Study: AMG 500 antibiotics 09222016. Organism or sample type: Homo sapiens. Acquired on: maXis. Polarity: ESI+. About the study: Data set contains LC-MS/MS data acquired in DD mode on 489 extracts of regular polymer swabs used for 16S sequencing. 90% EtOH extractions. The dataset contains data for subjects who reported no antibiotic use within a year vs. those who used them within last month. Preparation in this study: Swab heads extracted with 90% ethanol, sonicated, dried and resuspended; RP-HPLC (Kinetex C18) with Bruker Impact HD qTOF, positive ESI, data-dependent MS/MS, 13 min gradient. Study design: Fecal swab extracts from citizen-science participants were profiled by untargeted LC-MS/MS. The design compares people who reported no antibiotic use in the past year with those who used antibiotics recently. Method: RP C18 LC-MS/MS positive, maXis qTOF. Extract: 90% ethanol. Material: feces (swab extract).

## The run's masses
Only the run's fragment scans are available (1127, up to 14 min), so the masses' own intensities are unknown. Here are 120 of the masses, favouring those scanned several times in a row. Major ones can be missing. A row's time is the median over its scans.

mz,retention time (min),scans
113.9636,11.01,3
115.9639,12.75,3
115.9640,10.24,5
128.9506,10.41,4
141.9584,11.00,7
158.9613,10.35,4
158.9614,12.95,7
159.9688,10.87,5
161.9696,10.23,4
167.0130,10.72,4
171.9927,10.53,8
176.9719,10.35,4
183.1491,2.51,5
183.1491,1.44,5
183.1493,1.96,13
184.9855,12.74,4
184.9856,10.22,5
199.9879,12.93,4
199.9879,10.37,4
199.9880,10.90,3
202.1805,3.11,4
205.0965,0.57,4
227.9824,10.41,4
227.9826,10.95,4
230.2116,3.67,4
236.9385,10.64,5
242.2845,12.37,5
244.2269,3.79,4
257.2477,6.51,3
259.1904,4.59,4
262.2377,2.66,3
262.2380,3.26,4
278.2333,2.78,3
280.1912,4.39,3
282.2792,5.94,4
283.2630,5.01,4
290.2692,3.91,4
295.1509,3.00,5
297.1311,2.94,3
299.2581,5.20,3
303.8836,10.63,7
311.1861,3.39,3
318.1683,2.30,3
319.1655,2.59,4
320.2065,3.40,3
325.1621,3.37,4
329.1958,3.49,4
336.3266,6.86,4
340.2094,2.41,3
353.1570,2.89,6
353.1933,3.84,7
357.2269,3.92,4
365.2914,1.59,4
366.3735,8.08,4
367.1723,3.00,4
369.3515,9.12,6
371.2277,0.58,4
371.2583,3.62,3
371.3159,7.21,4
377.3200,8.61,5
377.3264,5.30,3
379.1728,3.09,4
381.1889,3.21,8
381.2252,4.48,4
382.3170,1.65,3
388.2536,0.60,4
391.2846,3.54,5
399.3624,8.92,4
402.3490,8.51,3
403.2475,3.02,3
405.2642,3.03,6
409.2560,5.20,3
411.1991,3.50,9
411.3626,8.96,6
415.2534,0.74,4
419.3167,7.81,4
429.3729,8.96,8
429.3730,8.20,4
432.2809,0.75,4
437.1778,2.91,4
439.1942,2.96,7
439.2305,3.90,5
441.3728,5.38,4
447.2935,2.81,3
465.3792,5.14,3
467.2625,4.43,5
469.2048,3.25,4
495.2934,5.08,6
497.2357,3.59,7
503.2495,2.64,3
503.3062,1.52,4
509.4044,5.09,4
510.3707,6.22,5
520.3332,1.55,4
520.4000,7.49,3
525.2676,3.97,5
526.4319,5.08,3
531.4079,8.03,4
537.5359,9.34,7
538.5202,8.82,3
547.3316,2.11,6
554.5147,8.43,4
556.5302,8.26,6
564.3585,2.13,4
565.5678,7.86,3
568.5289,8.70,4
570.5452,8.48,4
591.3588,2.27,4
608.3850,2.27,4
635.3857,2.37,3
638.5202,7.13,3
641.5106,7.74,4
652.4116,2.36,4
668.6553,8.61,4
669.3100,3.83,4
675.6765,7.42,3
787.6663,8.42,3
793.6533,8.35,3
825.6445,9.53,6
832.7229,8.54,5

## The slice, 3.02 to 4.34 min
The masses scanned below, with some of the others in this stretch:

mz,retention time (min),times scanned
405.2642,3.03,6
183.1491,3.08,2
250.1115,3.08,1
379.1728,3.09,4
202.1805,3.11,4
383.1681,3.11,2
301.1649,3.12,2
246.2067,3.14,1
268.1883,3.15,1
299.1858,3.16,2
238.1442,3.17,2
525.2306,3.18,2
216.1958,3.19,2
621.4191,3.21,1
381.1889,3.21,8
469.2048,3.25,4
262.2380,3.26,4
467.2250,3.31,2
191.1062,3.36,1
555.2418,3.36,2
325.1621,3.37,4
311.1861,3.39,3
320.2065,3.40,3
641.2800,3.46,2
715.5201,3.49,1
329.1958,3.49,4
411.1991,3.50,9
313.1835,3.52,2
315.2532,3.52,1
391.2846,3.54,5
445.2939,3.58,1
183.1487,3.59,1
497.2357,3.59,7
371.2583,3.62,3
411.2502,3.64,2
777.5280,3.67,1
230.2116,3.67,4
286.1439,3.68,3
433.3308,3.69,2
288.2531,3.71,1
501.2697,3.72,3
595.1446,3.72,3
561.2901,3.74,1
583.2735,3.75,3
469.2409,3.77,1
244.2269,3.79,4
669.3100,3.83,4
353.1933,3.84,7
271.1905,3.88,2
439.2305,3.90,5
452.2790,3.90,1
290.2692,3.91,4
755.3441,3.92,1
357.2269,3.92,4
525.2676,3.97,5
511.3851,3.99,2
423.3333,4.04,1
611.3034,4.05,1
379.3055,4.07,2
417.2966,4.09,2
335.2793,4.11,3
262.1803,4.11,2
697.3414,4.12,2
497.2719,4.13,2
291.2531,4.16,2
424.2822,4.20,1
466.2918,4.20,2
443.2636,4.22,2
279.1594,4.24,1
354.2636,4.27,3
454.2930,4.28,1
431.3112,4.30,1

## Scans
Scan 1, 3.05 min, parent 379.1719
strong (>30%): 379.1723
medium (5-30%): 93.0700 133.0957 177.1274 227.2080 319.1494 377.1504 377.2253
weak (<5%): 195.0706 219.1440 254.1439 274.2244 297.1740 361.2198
Composition C18H28NaO7+; not identified further. This scan alone may not settle the call.

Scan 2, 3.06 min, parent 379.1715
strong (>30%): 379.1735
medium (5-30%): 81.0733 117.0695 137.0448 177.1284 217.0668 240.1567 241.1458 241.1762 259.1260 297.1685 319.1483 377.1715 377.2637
Composition C18H28NaO7+; not identified further. This scan alone may not settle the call.

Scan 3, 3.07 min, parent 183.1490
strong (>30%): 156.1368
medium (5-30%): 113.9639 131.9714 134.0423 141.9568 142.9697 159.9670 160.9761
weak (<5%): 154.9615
Composition C10H19N2O+; not identified further. This scan alone may not settle the call.

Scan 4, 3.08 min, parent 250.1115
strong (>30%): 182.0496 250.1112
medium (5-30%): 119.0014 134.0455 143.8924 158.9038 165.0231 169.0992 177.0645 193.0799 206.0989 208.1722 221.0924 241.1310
Ion C11H16N5S+, likely [M+H]+ of C11H15N5S; structure open. This scan alone may not settle the call.
Peak assignments: 134.0455 C5H4N5+; 165.0231 C6H5N4S+ loss of C5H11N; 182.0496 C6H8N5S+ loss of C5H8; 193.0799 C10H13N2S+ loss of CH3N3; 250.1112 precursor
Chance of each structure for C11H15N5S [M+H]+: N-(3-methylbut-2-enyl)-2-methylsulfanyl-7H-purin-6-amine, CSc1nc(NCC=C(C)C)c2[nH]cnc2n1 (0.13); none of these (0.87)

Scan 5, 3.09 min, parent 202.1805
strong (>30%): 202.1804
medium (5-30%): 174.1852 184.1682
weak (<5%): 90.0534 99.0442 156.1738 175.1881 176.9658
Ion C11H24NO2+, likely [M+H]+ of C11H23NO2; structure open. This scan alone may not settle the call.
Peak assignments: 156.1738 C10H22N+ loss of CH2O2; 174.1852 C10H24NO+ loss of CO; 202.1804 precursor

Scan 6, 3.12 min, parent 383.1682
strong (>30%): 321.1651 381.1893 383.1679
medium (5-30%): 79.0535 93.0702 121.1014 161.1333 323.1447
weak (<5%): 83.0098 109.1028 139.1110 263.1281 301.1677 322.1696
Ion C17H28NaO8+, likely [M+Na]+ of C17H28O8; structure open.

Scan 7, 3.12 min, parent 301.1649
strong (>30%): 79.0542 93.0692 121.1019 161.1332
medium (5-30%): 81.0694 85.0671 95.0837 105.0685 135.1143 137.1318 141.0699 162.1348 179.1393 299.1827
Ion C15H25O6+, likely [M+H]+ of C15H24O6; structure open.
Peak assignments: 79.0542 C6H7+; 81.0694 C6H9+; 93.0692 C7H9+; 121.1019 C9H13+; 137.1318 C10H17+; 141.0699 C11H9+; 161.1332 C12H17+

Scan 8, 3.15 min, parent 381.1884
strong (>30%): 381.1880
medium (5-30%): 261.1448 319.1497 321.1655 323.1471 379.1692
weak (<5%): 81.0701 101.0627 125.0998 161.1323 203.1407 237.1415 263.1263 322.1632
Ion formula probably C18H30NaO7+.
Peak assignments: 81.0701 C6H9+; 161.1323 C12H17+; 203.1407 C12H20NaO+; 261.1448 C14H22NaO3+; 319.1497 C16H24NaO5+ loss of C2H6O2; 321.1655 C16H26NaO5+ loss of C2H4O2; 381.1880 precursor

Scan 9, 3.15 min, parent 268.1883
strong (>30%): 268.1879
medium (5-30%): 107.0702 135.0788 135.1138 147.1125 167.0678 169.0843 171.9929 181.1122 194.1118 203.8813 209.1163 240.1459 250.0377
Ion formula probably C13H27NNaO3+. This ion alone may not settle the call.

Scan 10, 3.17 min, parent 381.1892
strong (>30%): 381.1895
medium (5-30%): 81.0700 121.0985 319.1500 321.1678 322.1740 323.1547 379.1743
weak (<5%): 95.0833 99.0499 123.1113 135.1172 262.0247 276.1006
Composition C18H30NaO7+; not identified further. This scan alone may not settle the call.

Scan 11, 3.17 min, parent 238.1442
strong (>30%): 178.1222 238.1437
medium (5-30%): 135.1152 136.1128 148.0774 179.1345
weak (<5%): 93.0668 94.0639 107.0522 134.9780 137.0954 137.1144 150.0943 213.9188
Ion C13H20NO3+, likely [M+H]+ of C13H19NO3; structure open. This scan alone may not settle the call.
Peak assignments: 136.1128 C9H14N+; 137.0954 C9H13O+; 178.1222 C11H16NO+ loss of C2H4O2; 238.1437 precursor

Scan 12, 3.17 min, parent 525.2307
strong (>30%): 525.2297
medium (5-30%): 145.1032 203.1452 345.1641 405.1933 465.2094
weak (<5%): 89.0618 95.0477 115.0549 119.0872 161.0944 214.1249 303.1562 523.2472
Ion formula probably C24H38NaO11+. This scan alone may not settle the call.

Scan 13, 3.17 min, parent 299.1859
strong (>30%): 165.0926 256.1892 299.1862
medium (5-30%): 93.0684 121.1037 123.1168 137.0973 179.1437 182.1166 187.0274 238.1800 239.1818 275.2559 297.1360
Ion formula probably C16H27O5+. This scan alone may not settle the call.

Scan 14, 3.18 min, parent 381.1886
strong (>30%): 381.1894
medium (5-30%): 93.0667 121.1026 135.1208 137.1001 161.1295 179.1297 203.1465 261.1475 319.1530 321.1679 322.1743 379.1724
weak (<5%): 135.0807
Ion formula probably C18H30NaO7+.

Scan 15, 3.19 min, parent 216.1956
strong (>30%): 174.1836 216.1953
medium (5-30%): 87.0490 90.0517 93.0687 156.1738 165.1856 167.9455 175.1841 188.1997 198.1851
Composition C12H26NO2+; not identified further. This scan alone may not settle the call.

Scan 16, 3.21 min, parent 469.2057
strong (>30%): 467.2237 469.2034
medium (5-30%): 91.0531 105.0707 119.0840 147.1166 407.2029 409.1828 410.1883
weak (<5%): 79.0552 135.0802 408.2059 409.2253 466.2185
Ion formula probably C21H34NaO10+. This scan alone may not settle the call.

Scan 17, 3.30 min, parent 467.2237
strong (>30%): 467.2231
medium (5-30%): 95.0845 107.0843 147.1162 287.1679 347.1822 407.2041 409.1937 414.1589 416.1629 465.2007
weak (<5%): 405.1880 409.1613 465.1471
Ion formula probably C22H36NaO9+. This scan alone may not settle the call.

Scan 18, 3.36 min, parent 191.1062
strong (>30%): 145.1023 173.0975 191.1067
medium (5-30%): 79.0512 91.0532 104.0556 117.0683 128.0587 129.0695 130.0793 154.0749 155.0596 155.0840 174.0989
Ion C12H15O2+, likely [M+H]+ of C12H14O2; structure open.

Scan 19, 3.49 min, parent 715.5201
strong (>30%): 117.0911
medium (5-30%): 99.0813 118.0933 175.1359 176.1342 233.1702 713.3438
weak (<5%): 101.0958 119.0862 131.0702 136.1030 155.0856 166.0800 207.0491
Ion C36H75O13+, likely [M+H]+ of C36H74O13; structure open.
Peak assignments: 99.0813 C6H11O+; 101.0958 C6H13O+; 117.0911 C6H13O2+; 119.0862 C9H11+; 155.0856 C12H11+
Chance of each structure for C36H74O13 [M+H]+: PPG (12), CC(O)COC(C)COC(C)COC(C)COC(C)COC(C)COC(C)COC(C)COC(C)COC(C)COC(C)COC(C)CO (0.43); none of these (0.57)

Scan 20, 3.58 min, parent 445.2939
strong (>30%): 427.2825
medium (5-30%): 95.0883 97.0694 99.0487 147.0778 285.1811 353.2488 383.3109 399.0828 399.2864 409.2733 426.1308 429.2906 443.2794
Ion formula probably C27H41O5+. Some main peaks are unassigned, so the spectrum may be mixed.

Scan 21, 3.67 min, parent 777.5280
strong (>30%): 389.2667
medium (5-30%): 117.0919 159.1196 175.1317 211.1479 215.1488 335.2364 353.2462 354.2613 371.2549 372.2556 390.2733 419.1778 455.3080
Ion formula probably C48H73O8+.
Peak assignments: 175.1317 C9H19O3+; 211.1479 C16H19+; 335.2364 C24H31O+; 353.2462 C24H33O2+; 389.2667 C24H37O4+

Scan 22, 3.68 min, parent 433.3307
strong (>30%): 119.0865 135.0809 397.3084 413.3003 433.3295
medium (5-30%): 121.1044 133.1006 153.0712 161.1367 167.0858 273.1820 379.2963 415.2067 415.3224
Composition C27H45O4+; not identified further.

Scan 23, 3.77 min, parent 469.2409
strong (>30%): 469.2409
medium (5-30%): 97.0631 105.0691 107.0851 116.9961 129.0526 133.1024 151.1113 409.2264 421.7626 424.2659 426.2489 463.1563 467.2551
Fragments with one fitting formula: 107.0851 C8H11+, 105.0691 C8H9+.

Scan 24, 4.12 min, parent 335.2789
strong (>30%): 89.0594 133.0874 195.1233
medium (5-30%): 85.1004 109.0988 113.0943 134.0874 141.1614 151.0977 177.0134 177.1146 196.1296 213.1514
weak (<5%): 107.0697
Ion C18H39O5+, likely [M+H]+ of C18H38O5; structure open. This scan alone may not settle the call.
Peak assignments: 85.1004 C6H13+; 107.0697 C4H11O3+; 195.1233 C8H19O5+
Chance of each structure for C18H38O5 [M+H]+: 2-[2-[2-(2-decoxyethoxy)ethoxy]ethoxy]ethanol, CCCCCCCCCCOCCOCCOCCOCCO (0.16); 2-[2-[2-[2-(3-methylnonoxy)ethoxy]ethoxy]ethoxy]ethanol, CCCCCCC(C)CCOCCOCCOCCOCCO (0.03); none of these (0.81)

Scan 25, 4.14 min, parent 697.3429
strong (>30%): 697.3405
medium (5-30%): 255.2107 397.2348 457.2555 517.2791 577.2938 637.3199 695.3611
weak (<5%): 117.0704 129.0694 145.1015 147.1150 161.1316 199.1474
Mass differences fit C2H4O2 to 637.3199, C6H12O6 to 517.2791. Fragments with one fitting formula: 161.1316 C12H17+, 145.1015 C11H13+, 129.0694 C10H9+, 117.0704 C9H9+.

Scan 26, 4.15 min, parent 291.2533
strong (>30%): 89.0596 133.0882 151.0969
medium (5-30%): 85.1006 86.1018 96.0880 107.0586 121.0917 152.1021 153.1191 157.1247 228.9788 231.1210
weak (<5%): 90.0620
Ion C16H35O4+, likely [M+H]+ of C16H34O4; structure open. This scan alone may not settle the call.
Peak assignments: 85.1006 C6H13+; 151.0969 C6H15O4+
Chance of each structure for C16H34O4 [M+H]+: 2-[2-(2-decoxyethoxy)ethoxy]ethanol, CCCCCCCCCCOCCOCCOCCO (0.44); 2-[2-(2-decan-2-yloxyethoxy)ethoxy]ethanol, CCCCCCCCC(C)OCCOCCOCCO (0.13); 2-[2-(2-decan-3-yloxyethoxy)ethoxy]ethanol, CCCCCCCC(CC)OCCOCCOCCO (0.04); none of these (0.39)

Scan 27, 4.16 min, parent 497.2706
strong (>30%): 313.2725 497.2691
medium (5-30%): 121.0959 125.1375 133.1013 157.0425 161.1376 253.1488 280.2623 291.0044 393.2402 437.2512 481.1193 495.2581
Fragments with one fitting formula: 133.1013 C10H13+.

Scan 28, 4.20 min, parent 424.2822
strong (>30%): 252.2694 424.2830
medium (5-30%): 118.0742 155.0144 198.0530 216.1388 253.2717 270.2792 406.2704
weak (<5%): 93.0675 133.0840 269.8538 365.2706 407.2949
Tentatively the lipid LPE O-15:1 (C20H42NO6P, [M+H]+). This scan alone may not settle the call.
Peak assignments: 198.0530 C5H13NO5P+; 216.1388 C14H18NO+; 252.2694 C17H34N+; 270.2792 C17H36NO+; 406.2704 C20H41NO5P+ loss of H2O; 424.2830 precursor

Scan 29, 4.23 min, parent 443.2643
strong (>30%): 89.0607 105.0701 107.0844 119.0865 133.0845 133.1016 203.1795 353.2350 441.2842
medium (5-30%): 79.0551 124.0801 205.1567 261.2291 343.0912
Ion formula probably C23H39O8+.

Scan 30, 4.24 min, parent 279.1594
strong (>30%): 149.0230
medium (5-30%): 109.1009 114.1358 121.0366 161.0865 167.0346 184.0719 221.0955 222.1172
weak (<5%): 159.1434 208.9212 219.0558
Ion C16H23O4+, likely [M+H]+ of C16H22O4; structure open.
Peak assignments: 109.1009 C8H13+; 149.0230 C8H5O3+; 167.0346 C8H7O4+
Chance of each structure for C16H22O4 [M+H]+: Diisobutyl phthalate, CC(C)COC(=O)c1ccccc1C(=O)OCC(C)C (0.13); Dibutyl phthalate, CCCCOC(=O)c1ccccc1C(=O)OCCCC (0.04); Octyl hydrogen phthalate, CCCCCCCCOC(=O)c1ccccc1C(=O)O (0.04); none of these (0.79)

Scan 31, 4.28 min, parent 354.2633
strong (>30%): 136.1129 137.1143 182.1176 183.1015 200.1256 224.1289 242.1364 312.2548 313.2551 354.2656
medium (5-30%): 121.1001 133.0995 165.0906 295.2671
Composition C20H36NO4+; not identified further.

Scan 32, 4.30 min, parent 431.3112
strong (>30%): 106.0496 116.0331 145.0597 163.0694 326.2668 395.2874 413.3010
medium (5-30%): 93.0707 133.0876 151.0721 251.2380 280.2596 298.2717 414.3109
Ion C22H43N2O6+, likely [M+H]+ of C22H42N2O6; structure open. This scan alone may not settle the call.
Peak assignments: 93.0707 C7H9+; 106.0496 C3H8NO3+; 116.0331 C4H6NO3+; 145.0597 C5H9N2O3+; 151.0721 C4H11N2O4+; 251.2380 C17H31O+; 326.2668 C19H36NO3+; 413.3010 C22H41N2O5+ loss of H2O
Chance of each structure for C22H42N2O6 [M+H]+: N-3-hydroxy-13-methyl-hexadecanoyl glycyl-serine, CC(C)CCCCCCCCCCCC(O)CC(=O)NCC(=O)NC(CO)C(=O)O (0.17); CCCCCCCCCCCCCCC(O)CC(=O)NCC(=O)NC(CO)C(=O)O (in silico) (0.04); none of these (0.79)

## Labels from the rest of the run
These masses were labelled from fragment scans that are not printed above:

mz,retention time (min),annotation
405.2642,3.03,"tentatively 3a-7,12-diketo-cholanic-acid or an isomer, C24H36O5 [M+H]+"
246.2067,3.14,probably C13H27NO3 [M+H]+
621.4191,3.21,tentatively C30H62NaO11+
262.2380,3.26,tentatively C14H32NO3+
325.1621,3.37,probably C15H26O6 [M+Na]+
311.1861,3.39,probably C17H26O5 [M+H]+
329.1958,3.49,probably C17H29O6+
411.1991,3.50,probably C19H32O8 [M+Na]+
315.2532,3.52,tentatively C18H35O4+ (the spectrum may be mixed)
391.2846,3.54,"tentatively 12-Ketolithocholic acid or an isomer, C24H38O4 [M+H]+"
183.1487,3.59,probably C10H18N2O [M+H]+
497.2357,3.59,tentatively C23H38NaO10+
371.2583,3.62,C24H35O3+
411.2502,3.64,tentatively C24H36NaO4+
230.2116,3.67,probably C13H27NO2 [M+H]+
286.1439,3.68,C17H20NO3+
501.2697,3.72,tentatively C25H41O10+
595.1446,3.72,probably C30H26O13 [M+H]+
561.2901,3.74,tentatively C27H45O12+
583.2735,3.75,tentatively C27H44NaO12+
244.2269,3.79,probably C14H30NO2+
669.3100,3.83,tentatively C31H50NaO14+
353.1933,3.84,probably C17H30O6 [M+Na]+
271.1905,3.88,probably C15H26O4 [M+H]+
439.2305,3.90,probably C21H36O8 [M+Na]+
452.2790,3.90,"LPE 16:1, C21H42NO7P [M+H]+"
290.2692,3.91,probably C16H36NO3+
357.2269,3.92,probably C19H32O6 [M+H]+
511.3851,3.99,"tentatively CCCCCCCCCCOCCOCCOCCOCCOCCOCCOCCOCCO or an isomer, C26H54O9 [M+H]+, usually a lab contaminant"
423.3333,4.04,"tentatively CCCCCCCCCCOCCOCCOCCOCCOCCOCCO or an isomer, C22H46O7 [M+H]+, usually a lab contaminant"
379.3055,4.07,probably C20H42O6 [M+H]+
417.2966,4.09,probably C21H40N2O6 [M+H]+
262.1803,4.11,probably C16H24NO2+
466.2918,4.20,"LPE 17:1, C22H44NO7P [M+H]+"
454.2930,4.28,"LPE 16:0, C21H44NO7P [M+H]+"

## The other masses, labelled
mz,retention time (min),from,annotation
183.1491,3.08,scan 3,probably C10H19N2O+
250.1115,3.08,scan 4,probably C11H15N5S [M+H]+
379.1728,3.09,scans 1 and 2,probably C18H28NaO7+
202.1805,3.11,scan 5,probably C11H23NO2 [M+H]+
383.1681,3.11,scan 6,probably C17H28O8 [M+Na]+
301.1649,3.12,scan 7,probably C15H24O6 [M+H]+
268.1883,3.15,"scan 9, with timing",probably [M+Na]+ of the molecule that gives 246.2067 (C13H27NO3)
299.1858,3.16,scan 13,tentatively C16H27O5+
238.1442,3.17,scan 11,probably C13H19NO3 [M+H]+
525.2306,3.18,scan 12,tentatively C24H38NaO11+
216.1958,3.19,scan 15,probably C12H26NO2+
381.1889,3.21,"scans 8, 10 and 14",tentatively C18H30NaO7+
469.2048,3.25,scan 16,tentatively C21H34NaO10+
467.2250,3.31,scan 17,tentatively C22H36NaO9+
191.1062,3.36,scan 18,probably C12H14O2 [M+H]+
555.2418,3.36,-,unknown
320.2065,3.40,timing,probably [M+NH4]+ of the molecule that gives 325.1621 (C15H26O6)
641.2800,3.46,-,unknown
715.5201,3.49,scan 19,probably C36H74O13 [M+H]+
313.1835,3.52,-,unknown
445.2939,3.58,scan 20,tentatively C27H41O5+ (the spectrum may be mixed)
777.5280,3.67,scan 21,tentatively C48H73O8+
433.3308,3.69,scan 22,probably C27H45O4+
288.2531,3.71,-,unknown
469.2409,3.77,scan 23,unknown
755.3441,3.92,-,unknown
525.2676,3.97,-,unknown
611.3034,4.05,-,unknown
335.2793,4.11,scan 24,probably C18H38O5 [M+H]+
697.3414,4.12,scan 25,unknown
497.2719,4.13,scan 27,unknown
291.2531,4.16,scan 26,probably C16H34O4 [M+H]+
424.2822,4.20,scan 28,"tentatively LPE O-15:1, C20H42NO6P [M+H]+"
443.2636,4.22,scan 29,tentatively C23H39O8+
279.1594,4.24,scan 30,probably C16H22O4 [M+H]+
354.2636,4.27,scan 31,probably C20H36NO4+
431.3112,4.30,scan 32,probably C22H42N2O6 [M+H]+

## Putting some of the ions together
- At 3.14 min, 2 masses probably come from one molecule, C13H27NO3: 246.2067 [M+H]+ and 268.1883 [M+Na]+.
- At 3.37 min, 2 masses probably come from one molecule, C15H26O6: 325.1621 [M+Na]+ and 320.2065 [M+NH4]+.